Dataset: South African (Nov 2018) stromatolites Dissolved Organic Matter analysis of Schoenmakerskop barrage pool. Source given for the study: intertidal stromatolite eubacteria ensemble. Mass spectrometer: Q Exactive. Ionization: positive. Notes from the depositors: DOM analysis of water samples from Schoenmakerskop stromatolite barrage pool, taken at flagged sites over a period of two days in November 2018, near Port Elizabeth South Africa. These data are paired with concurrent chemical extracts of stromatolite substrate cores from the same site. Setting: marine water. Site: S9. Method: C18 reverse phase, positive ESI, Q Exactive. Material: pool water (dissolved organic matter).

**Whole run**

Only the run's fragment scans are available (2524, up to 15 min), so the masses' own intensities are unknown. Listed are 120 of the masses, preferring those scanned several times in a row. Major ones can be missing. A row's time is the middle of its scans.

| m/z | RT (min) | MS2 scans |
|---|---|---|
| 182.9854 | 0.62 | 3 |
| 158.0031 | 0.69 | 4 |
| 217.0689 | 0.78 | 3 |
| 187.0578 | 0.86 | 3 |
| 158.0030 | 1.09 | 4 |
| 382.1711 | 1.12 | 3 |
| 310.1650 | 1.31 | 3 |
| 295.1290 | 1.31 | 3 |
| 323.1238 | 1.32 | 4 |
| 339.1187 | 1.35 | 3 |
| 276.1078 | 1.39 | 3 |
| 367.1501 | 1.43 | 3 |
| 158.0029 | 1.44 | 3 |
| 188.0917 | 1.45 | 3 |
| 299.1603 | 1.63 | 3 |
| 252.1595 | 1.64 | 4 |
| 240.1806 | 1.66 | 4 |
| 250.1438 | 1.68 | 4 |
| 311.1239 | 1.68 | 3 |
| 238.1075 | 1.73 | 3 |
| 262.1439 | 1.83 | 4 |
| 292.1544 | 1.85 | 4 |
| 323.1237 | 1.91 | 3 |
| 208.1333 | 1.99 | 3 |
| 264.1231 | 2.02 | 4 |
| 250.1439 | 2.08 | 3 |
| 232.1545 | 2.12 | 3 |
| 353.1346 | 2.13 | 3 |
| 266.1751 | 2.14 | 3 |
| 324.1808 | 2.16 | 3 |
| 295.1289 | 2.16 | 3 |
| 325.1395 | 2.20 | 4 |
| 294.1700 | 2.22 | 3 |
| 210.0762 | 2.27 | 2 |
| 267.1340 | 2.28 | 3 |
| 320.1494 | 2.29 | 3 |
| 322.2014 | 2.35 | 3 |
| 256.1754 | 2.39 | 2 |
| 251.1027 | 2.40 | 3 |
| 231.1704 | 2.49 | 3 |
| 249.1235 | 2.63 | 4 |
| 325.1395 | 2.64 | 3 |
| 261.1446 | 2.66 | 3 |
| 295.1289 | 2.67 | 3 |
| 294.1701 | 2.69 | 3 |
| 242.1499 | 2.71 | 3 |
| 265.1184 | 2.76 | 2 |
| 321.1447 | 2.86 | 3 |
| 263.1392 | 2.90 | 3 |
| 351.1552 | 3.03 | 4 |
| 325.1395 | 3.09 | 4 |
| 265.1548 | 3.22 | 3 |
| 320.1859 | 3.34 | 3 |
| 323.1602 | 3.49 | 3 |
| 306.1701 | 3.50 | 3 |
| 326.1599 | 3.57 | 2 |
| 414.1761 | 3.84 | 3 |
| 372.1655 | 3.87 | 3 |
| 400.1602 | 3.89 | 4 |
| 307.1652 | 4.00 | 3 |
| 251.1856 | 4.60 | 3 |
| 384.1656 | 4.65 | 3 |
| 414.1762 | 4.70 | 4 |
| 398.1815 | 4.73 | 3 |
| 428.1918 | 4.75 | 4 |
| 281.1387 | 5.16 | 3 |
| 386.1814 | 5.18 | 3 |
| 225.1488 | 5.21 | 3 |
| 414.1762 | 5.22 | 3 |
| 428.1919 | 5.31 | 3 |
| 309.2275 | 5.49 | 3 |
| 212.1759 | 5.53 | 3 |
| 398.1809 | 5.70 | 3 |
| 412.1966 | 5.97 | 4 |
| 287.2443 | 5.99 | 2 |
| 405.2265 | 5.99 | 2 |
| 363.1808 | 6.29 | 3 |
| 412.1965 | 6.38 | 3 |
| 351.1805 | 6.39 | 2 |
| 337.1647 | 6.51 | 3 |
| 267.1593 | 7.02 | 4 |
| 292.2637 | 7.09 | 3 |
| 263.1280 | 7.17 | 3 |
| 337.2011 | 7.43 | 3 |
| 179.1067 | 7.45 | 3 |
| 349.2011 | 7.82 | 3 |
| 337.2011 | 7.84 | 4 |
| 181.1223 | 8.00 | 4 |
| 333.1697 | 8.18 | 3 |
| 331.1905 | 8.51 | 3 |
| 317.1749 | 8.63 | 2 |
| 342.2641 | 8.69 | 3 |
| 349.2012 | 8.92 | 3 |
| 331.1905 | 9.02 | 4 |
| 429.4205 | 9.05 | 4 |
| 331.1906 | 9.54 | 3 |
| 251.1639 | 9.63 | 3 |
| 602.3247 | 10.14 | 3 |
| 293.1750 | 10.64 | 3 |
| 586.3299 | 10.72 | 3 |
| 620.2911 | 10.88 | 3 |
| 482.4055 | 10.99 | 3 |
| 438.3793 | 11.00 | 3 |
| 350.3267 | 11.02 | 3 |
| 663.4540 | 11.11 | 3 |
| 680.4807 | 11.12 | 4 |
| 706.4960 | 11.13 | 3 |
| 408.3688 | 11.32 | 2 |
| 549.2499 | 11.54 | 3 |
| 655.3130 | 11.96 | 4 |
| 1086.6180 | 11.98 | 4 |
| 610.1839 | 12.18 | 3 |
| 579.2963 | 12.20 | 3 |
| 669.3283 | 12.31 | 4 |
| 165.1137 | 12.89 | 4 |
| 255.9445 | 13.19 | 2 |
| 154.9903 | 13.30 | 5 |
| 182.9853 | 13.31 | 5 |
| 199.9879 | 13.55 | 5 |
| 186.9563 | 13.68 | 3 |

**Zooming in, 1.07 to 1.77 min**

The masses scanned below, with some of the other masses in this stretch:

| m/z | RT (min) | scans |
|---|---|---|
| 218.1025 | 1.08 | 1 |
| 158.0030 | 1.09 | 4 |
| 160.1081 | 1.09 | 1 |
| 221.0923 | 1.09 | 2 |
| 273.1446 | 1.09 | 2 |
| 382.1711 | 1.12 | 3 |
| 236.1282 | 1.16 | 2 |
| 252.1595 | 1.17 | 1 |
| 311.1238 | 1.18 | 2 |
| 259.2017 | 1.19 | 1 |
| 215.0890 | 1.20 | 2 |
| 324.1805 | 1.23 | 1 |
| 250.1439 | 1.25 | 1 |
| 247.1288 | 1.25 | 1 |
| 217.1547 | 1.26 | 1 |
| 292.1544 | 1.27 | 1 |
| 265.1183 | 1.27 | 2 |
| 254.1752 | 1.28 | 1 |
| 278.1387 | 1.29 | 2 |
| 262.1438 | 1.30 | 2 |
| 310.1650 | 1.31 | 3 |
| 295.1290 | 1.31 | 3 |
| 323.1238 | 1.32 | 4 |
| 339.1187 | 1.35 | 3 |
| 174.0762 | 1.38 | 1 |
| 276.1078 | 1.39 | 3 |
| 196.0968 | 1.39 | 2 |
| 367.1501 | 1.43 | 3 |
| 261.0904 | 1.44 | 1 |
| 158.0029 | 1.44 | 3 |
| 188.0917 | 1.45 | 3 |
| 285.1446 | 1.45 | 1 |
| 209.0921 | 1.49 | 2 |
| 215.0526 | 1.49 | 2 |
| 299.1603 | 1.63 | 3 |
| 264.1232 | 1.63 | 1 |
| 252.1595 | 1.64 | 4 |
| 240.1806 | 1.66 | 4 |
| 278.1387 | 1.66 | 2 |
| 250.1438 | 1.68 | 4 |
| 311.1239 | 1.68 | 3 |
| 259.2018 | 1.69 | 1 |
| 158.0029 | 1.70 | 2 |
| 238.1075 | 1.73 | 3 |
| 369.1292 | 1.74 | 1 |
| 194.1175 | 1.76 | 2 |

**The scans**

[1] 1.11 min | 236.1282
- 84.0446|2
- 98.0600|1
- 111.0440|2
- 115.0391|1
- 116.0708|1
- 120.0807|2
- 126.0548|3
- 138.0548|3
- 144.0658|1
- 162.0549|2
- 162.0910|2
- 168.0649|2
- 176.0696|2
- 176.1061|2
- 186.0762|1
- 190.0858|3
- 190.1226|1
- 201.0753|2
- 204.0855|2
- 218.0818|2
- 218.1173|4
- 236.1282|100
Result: Composition C13H18NO3+; not identified further.
Peaks:
- 236.1282 precursor
- 218.1173 C13H16NO2+
- 190.1226 C12H16NO+
- 190.0858 C11H12NO2+
- 176.1061 C11H14NO+
- 176.0696 C10H10NO2+
- 168.0649 C8H10NO3+
- 162.0910 C10H12NO+
- 162.0549 C9H8NO2+
- 144.0658 C6H10NO3+
- 138.0548 C7H8NO2+
- 126.0548 C6H8NO2+
- 120.0807 C8H10N+
- 116.0708 C5H10NO2+
- 115.0391 C5H7O3+
- 111.0440 C6H7O2+
- 98.0600 C5H8NO+
- 84.0446 C4H6NO+

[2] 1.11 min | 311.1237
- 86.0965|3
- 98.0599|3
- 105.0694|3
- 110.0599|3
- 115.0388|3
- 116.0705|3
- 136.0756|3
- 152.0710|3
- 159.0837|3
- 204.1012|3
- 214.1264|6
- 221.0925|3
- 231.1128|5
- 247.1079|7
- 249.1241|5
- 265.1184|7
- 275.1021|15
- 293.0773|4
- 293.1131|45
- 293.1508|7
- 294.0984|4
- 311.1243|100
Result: C14H19N2O6+; most likely C14H18N2O6 as [M+H]+. No structure assigned.
Peaks:
- 311.1243 precursor
- 293.1131 C14H17N2O5+
- 275.1021 C14H15N2O4+
- 265.1184 C13H17N2O4+
- 249.1241 C13H17N2O3+
- 247.1079 C13H15N2O3+
- 231.1128 C13H15N2O2+
- 221.0925 C11H13N2O3+
- 204.1012 C12H14NO2+
- 152.0710 C8H10NO2+
- 136.0756 C8H10NO+
- 116.0705 C5H10NO2+
- 115.0388 C5H7O3+
- 110.0599 C6H8NO+
- 105.0694 C8H9+
- 98.0599 C5H8NO+
- 86.0965 C5H12N+

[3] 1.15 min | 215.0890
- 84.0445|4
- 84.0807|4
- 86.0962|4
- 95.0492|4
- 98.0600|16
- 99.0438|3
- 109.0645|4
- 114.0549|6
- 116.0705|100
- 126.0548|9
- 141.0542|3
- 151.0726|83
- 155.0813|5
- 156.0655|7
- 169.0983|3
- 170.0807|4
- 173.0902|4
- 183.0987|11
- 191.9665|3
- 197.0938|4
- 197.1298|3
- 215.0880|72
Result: Best ion formula, uncertain: C8H16NaO5+. The call may need more than this one scan.

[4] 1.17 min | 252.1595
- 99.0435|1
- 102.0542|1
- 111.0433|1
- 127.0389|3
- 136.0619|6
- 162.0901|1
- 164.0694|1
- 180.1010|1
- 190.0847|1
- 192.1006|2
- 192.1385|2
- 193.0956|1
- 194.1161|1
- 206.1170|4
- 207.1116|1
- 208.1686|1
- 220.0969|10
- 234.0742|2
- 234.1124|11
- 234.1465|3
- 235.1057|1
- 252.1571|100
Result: Mass differences fit CO2 to 208.1686, C2H6O to 206.1170, C2H4O2 to 192.1385. Fragments with one fitting formula: 127.0389 C6H7O3+. No confident formula. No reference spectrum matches.

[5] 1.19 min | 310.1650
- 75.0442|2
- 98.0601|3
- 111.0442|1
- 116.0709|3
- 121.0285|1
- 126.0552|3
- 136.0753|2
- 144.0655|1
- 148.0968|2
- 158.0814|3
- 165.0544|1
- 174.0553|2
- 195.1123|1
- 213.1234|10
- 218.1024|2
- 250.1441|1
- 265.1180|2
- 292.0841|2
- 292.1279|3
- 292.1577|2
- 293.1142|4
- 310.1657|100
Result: Best ion formula, uncertain: C16H24NO5+. Another ion of the same compound would help confirm this.
Peaks:
- 310.1657 precursor
- 250.1441 C14H20NO3+
- 218.1024 C9H16NO5+
- 165.0544 C9H9O3+
- 158.0814 C7H12NO3+
- 148.0968 C6H14NO3+
- 144.0655 C6H10NO3+
- 136.0753 C8H10NO+
- 126.0552 C6H8NO2+
- 121.0285 C7H5O2+
- 116.0709 C5H10NO2+
- 111.0442 C6H7O2+
- 98.0601 C5H8NO+
- 75.0442 C3H7O2+

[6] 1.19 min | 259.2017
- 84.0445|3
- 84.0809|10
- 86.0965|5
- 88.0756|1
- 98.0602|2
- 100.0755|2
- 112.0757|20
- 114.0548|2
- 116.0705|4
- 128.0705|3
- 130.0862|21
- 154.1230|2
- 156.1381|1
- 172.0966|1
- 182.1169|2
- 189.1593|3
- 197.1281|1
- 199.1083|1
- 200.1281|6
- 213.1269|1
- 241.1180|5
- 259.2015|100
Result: Composition C13H27N2O3+; not identified further. Class: Carboxylic acids and derivatives.
Peaks:
- 259.2015 precursor
- 200.1281 C10H18NO3+
- 197.1281 C10H17N2O2+
- 189.1593 C9H21N2O2+
- 182.1169 C10H16NO2+
- 172.0966 C8H14NO3+
- 156.1381 C9H18NO+
- 154.1230 C9H16NO+
- 130.0862 C6H12NO2+
- 128.0705 C6H10NO2+
- 116.0705 C5H10NO2+
- 114.0548 C5H8NO2+
- 112.0757 C6H10NO+
- 100.0755 C5H10NO+
- 98.0602 C5H8NO+
- 88.0756 C4H10NO+
- 86.0965 C5H12N+
- 84.0809 C5H10N+
- 84.0445 C4H6NO+

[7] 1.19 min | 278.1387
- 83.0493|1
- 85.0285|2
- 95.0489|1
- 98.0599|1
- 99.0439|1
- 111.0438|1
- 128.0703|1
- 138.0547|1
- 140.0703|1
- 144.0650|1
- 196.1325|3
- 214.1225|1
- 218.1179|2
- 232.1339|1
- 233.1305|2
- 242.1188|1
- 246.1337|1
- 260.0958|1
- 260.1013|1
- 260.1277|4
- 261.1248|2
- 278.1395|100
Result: Composition C15H20NO4+; not identified further.
Peaks:
- 278.1395 precursor
- 260.1277 C15H18NO3+
- 232.1339 C14H18NO2+
- 218.1179 C13H16NO2+
- 214.1225 C14H16NO+
- 196.1325 C11H18NO2+
- 144.0650 C6H10NO3+
- 140.0703 C7H10NO2+
- 138.0547 C7H8NO2+
- 128.0703 C6H10NO2+
- 111.0438 C6H7O2+
- 99.0439 C5H7O2+
- 98.0599 C5H8NO+
- 95.0489 C6H7O+
- 85.0285 C4H5O2+
- 83.0493 C5H7O+

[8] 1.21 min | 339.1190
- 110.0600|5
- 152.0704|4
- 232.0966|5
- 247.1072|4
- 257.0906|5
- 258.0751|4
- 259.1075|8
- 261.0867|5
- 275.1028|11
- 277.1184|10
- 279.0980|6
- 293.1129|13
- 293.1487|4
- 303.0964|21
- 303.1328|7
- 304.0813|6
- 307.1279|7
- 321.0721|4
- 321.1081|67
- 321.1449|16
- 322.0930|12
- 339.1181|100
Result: C15H19N2O7+; most likely C15H18N2O7 as [M+H]+. No structure assigned.
Peaks:
- 339.1181 precursor
- 322.0930 C15H16NO7+
- 321.1081 C15H17N2O6+
- 304.0813 C15H14NO6+
- 293.1129 C14H17N2O5+
- 279.0980 C13H15N2O5+
- 277.1184 C14H17N2O4+
- 275.1028 C14H15N2O4+
- 261.0867 C13H13N2O4+
- 259.1075 C14H15N2O3+
- 258.0751 C14H12NO4+
- 247.1072 C13H15N2O3+
- 232.0966 C13H14NO3+
- 152.0704 C8H10NO2+
- 110.0600 C6H8NO+

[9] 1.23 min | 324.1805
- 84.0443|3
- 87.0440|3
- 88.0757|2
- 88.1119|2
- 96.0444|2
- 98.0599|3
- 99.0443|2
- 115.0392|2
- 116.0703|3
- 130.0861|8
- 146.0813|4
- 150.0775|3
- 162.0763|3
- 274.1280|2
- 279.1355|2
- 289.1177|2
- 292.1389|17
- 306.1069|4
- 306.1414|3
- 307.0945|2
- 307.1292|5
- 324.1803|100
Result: Fragments with one fitting formula: 162.0763 C6H12NO4+, 150.0775 C6H8N5+, 146.0813 C6H12NO3+, 130.0861 C6H12NO2+, 116.0703 C5H10NO2+, 115.0392 C5H7O3+, 99.0443 C5H7O2+, 98.0599 C5H8NO+, 96.0444 C5H6NO+, 88.1119 C5H14N+, 88.0757 C4H10NO+, 87.0440 C4H7O2+, 84.0443 C4H6NO+. Often a marker: 84.0443 (glutamate or glutamine fragment); isomers are possible. No confident formula. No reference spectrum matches.

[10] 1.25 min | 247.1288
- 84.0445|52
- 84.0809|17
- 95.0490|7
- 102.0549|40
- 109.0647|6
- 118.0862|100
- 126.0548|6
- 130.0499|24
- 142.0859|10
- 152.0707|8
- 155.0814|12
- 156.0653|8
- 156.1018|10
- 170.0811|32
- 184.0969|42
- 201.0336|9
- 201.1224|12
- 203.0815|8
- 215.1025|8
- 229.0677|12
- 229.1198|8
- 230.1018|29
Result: C10H19N2O5+; most likely C10H18N2O5 as [M+H]+. No structure assigned. Class: Carboxylic acids and derivatives.
Candidates for C10H18N2O5 [M+H]+, with the chance of each:
- gamma-glutamylvaline, CC(C)C(NC(=O)CCC(N)C(=O)O)C(=O)O, p=0.19
- none of these, p=0.81
Peaks:
- 230.1018 C10H16NO5+
- 215.1025 C9H15N2O4+
- 201.1224 C9H17N2O3+
- 184.0969 C9H14NO3+
- 170.0811 C8H12NO3+
- 156.1018 C8H14NO2+
- 156.0653 C7H10NO3+
- 155.0814 C7H11N2O2+
- 152.0707 C8H10NO2+
- 142.0859 C7H12NO2+
- 130.0499 C5H8NO3+
- 126.0548 C6H8NO2+
- 118.0862 C5H12NO2+
- 109.0647 C7H9O+
- 102.0549 C4H8NO2+
- 95.0490 C6H7O+
- 84.0809 C5H10N+
- 84.0445 C4H6NO+

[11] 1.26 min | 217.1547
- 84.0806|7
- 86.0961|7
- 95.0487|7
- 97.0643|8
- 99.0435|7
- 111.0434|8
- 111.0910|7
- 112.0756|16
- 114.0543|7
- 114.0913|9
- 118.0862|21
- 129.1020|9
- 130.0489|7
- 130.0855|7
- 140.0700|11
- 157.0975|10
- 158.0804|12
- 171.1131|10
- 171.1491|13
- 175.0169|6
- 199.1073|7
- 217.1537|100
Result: C10H21N2O3+; most likely C10H20N2O3 as [M+H]+. No structure assigned.
Peaks:
- 217.1537 precursor
- 171.1491 C9H19N2O+
- 171.1131 C8H15N2O2+
- 158.0804 C7H12NO3+
- 157.0975 C7H13N2O2+
- 140.0700 C7H10NO2+
- 130.0855 C6H12NO2+
- 130.0489 C5H8NO3+
- 129.1020 C6H13N2O+
- 118.0862 C5H12NO2+
- 114.0913 C6H12NO+
- 114.0543 C5H8NO2+
- 112.0756 C6H10NO+
- 111.0910 C6H11N2+
- 111.0434 C6H7O2+
- 99.0435 C5H7O2+
- 97.0643 C6H9O+
- 95.0487 C6H7O+
- 86.0961 C5H12N+
- 84.0806 C5H10N+

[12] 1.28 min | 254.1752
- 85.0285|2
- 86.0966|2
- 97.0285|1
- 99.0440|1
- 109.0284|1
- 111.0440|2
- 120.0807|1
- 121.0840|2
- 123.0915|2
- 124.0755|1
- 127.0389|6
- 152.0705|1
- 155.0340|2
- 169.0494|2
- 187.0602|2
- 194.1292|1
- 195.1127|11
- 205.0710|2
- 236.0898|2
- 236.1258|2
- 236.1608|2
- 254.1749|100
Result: Best ion formula, uncertain: C14H24NO3+. The call may need more than this one scan.

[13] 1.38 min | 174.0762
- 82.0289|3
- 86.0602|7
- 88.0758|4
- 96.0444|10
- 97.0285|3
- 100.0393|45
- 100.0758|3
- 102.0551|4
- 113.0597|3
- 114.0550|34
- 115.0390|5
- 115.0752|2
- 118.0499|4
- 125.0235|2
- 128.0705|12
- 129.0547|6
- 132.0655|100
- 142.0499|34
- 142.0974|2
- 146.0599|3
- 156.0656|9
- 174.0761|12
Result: C7H12NO4+; most likely C7H11NO4 as [M+H]+. No structure assigned.
Peaks:
- 174.0761 precursor
- 156.0656 C7H10NO3+
- 142.0499 C6H8NO3+
- 132.0655 C5H10NO3+
- 129.0547 C6H9O3+
- 128.0705 C6H10NO2+
- 118.0499 C4H8NO3+
- 115.0390 C5H7O3+
- 114.0550 C5H8NO2+
- 102.0551 C4H8NO2+
- 100.0393 C4H6NO2+
- 96.0444 C5H6NO+
- 86.0602 C4H8NO+

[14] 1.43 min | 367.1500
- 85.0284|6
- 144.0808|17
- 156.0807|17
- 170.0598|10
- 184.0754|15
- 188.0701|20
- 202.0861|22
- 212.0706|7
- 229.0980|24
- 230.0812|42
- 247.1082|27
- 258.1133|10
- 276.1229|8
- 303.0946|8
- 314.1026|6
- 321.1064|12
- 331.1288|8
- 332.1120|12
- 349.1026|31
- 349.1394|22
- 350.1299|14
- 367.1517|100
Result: Mass differences fit H2O to 349.1394, H2O + NH3 to 332.1120, 2 H2O to 331.1288. Fragments with one fitting formula: 156.0807 C11H10N+, 144.0808 C10H10N+, 85.0284 C4H5O2+. No confident formula. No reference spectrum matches.

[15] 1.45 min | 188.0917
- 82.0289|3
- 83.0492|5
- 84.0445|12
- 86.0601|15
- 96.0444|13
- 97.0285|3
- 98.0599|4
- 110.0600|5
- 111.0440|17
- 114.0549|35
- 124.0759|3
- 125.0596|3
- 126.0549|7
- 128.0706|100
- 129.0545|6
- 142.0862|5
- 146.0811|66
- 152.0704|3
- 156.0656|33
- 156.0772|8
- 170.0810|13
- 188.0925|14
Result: Composition C8H14NO4+; not identified further. Class: Organooxygen compounds.
Peaks:
- 188.0925 precursor
- 170.0810 C8H12NO3+
- 156.0656 C7H10NO3+
- 146.0811 C6H12NO3+
- 142.0862 C7H12NO2+
- 129.0545 C6H9O3+
- 128.0706 C6H10NO2+
- 126.0549 C6H8NO2+
- 114.0549 C5H8NO2+
- 111.0440 C6H7O2+
- 110.0600 C6H8NO+
- 96.0444 C5H6NO+
- 86.0601 C4H8NO+
- 84.0445 C4H6NO+
- 83.0492 C5H7O+

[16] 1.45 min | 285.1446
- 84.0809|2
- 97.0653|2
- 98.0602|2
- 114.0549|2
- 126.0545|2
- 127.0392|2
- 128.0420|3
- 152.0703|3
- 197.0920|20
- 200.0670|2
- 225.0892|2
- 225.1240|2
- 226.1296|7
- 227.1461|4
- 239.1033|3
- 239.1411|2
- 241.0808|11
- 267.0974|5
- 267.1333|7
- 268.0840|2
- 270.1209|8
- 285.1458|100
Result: C13H21N2O5+; most likely C13H20N2O5 as [M+H]+. No structure assigned.
Candidates for C13H20N2O5 [M+H]+, with the chance of each:
- Palythene, CC=CNC1=C(OC)C(=NCC(=O)O)CC(O)(CO)C1, p=0.27
- CCC=NC1=C(OC)C(=NCC(=O)O)CC(O)(CO)C1, p=0.11
- none of these, p=0.62
Peaks:
- 285.1458 precursor
- 270.1209 C12H18N2O5+•
- 267.1333 C13H19N2O4+
- 239.1033 C11H15N2O4+
- 225.1240 C11H17N2O3+
- 200.0670 C9H12O5+•
- 197.0920 C9H13N2O3+
- 152.0703 C8H10NO2+
- 127.0392 C6H7O3+
- 126.0545 C6H8NO2+
- 114.0549 C5H8NO2+
- 98.0602 C5H8NO+
- 97.0653 C6H9O+
- 84.0809 C5H10N+

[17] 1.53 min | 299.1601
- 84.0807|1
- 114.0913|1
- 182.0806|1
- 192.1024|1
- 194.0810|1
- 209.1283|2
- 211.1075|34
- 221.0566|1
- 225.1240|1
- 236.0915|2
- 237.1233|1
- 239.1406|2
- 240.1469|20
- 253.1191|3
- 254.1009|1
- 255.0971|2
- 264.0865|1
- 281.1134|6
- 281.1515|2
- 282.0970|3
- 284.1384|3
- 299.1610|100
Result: C14H23N2O5+; most likely C14H22N2O5 as [M+H]+. No structure assigned. Class: Carboxylic acids and derivatives.
Peaks:
- 299.1610 precursor
- 255.0971 C11H15N2O5+
- 253.1191 C12H17N2O4+
- 240.1469 C12H20N2O3+•
- 236.0915 C12H14NO4+
- 211.1075 C10H15N2O3+
- 209.1283 C11H17N2O2+

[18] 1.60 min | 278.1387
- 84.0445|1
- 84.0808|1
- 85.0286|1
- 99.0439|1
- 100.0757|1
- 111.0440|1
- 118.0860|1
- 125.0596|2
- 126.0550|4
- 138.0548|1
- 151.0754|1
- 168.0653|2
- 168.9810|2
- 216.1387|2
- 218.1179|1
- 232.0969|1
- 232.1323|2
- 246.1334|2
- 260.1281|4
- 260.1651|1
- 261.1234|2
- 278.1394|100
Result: Composition C15H20NO4+; not identified further.
Peaks:
- 278.1394 precursor
- 260.1281 C15H18NO3+
- 232.1323 C14H18NO2+
- 232.0969 C13H14NO3+
- 218.1179 C13H16NO2+
- 216.1387 C14H18NO+
- 168.0653 C8H10NO3+
- 151.0754 C9H11O2+
- 138.0548 C7H8NO2+
- 126.0550 C6H8NO2+
- 125.0596 C7H9O2+
- 118.0860 C5H12NO2+
- 111.0440 C6H7O2+
- 100.0757 C5H10NO+
- 99.0439 C5H7O2+
- 85.0286 C4H5O2+
- 84.0808 C5H10N+
- 84.0445 C4H6NO+

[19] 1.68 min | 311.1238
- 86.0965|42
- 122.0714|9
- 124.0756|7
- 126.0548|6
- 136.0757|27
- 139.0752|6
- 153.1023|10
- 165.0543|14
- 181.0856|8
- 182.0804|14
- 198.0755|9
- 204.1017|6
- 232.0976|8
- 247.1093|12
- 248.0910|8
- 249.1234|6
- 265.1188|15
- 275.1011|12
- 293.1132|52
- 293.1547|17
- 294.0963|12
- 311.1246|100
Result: Composition C14H19N2O6+; not identified further.
Peaks:
- 311.1246 precursor
- 294.0963 C14H16NO6+
- 293.1132 C14H17N2O5+
- 265.1188 C13H17N2O4+
- 249.1234 C13H17N2O3+
- 248.0910 C13H14NO4+
- 232.0976 C13H14NO3+
- 204.1017 C12H14NO2+
- 198.0755 C9H12NO4+
- 182.0804 C9H12NO3+
- 181.0856 C10H13O3+
- 165.0543 C9H9O3+
- 153.1023 C8H13N2O+
- 139.0752 C8H11O2+
- 136.0757 C8H10NO+
- 126.0548 C6H8NO2+
- 124.0756 C7H10NO+
- 86.0965 C5H12N+

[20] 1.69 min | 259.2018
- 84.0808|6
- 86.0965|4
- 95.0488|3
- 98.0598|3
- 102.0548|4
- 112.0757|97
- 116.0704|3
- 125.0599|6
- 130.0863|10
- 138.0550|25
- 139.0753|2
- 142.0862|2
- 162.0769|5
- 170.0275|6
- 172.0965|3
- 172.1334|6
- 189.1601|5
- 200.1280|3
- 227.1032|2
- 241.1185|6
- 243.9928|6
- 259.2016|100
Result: Composition C13H27N2O3+; not identified further.
Peaks:
- 259.2016 precursor
- 189.1601 C9H21N2O2+
- 172.1334 C9H18NO2+
- 138.0550 C7H8NO2+
- 130.0863 C6H12NO2+
- 125.0599 C7H9O2+
- 112.0757 C6H10NO+
- 102.0548 C4H8NO2+
- 86.0965 C5H12N+
- 84.0808 C5H10N+

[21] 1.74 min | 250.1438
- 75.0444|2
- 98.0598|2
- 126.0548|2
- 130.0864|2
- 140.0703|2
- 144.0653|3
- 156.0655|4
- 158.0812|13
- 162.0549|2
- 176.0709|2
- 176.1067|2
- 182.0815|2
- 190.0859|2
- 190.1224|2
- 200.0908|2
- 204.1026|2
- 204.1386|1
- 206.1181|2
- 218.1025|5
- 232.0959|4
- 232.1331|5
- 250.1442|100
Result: Composition C14H20NO3+; not identified further.
Peaks:
- 250.1442 precursor
- 232.1331 C14H18NO2+
- 206.1181 C12H16NO2+
- 204.1386 C13H18NO+
- 204.1026 C12H14NO2+
- 190.1224 C12H16NO+
- 190.0859 C11H12NO2+
- 182.0815 C9H12NO3+
- 176.1067 C11H14NO+
- 176.0709 C10H10NO2+
- 162.0549 C9H8NO2+
- 158.0812 C7H12NO3+
- 156.0655 C7H10NO3+
- 144.0653 C6H10NO3+
- 140.0703 C7H10NO2+
- 130.0864 C6H12NO2+
- 126.0548 C6H8NO2+
- 98.0598 C5H8NO+
- 75.0444 C3H7O2+

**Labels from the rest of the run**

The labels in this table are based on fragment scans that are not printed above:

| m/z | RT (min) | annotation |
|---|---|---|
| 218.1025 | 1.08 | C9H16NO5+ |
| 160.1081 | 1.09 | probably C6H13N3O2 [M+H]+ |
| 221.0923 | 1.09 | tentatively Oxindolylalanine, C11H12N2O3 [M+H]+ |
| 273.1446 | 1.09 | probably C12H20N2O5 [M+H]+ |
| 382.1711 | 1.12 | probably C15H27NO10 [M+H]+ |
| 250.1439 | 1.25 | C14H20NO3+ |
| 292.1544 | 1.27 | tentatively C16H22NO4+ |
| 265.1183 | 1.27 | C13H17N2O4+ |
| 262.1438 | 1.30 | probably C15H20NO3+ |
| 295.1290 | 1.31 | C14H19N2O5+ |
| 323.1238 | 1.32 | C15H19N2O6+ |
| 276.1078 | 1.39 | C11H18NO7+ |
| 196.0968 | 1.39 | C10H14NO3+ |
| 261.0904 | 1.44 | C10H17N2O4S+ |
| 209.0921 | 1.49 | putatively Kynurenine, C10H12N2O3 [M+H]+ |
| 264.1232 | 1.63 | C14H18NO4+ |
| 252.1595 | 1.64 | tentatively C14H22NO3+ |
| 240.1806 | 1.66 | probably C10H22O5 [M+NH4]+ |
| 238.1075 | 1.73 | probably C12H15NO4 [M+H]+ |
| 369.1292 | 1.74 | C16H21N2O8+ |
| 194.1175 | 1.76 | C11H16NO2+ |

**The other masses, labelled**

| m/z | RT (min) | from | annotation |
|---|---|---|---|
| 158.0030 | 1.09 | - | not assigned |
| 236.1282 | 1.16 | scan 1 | C13H18NO3+ |
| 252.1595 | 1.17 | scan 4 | not assigned |
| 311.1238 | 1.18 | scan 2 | probably C14H18N2O6 [M+H]+ |
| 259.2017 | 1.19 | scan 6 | C13H27N2O3+ |
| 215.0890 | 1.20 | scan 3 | tentatively C8H16NaO5+ |
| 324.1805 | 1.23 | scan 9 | not assigned |
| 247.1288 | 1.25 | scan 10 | probably C10H18N2O5 [M+H]+ |
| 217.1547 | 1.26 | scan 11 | probably C10H20N2O3 [M+H]+ |
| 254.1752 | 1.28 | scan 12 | tentatively C14H24NO3+ |
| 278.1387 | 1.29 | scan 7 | C15H20NO4+ |
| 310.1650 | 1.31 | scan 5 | tentatively C16H24NO5+ |
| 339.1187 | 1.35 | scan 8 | probably C15H18N2O7 [M+H]+ |
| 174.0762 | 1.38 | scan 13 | probably C7H11NO4 [M+H]+ |
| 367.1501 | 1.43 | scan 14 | not assigned |
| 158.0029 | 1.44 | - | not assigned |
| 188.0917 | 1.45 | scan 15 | C8H14NO4+ |
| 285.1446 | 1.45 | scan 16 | probably C13H20N2O5 [M+H]+ |
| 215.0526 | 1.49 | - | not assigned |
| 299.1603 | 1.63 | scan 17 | probably C14H22N2O5 [M+H]+ |
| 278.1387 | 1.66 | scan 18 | C15H20NO4+ |
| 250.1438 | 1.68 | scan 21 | C14H20NO3+ |
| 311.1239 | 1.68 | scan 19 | C14H19N2O6+ |
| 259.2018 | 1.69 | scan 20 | C13H27N2O3+ |
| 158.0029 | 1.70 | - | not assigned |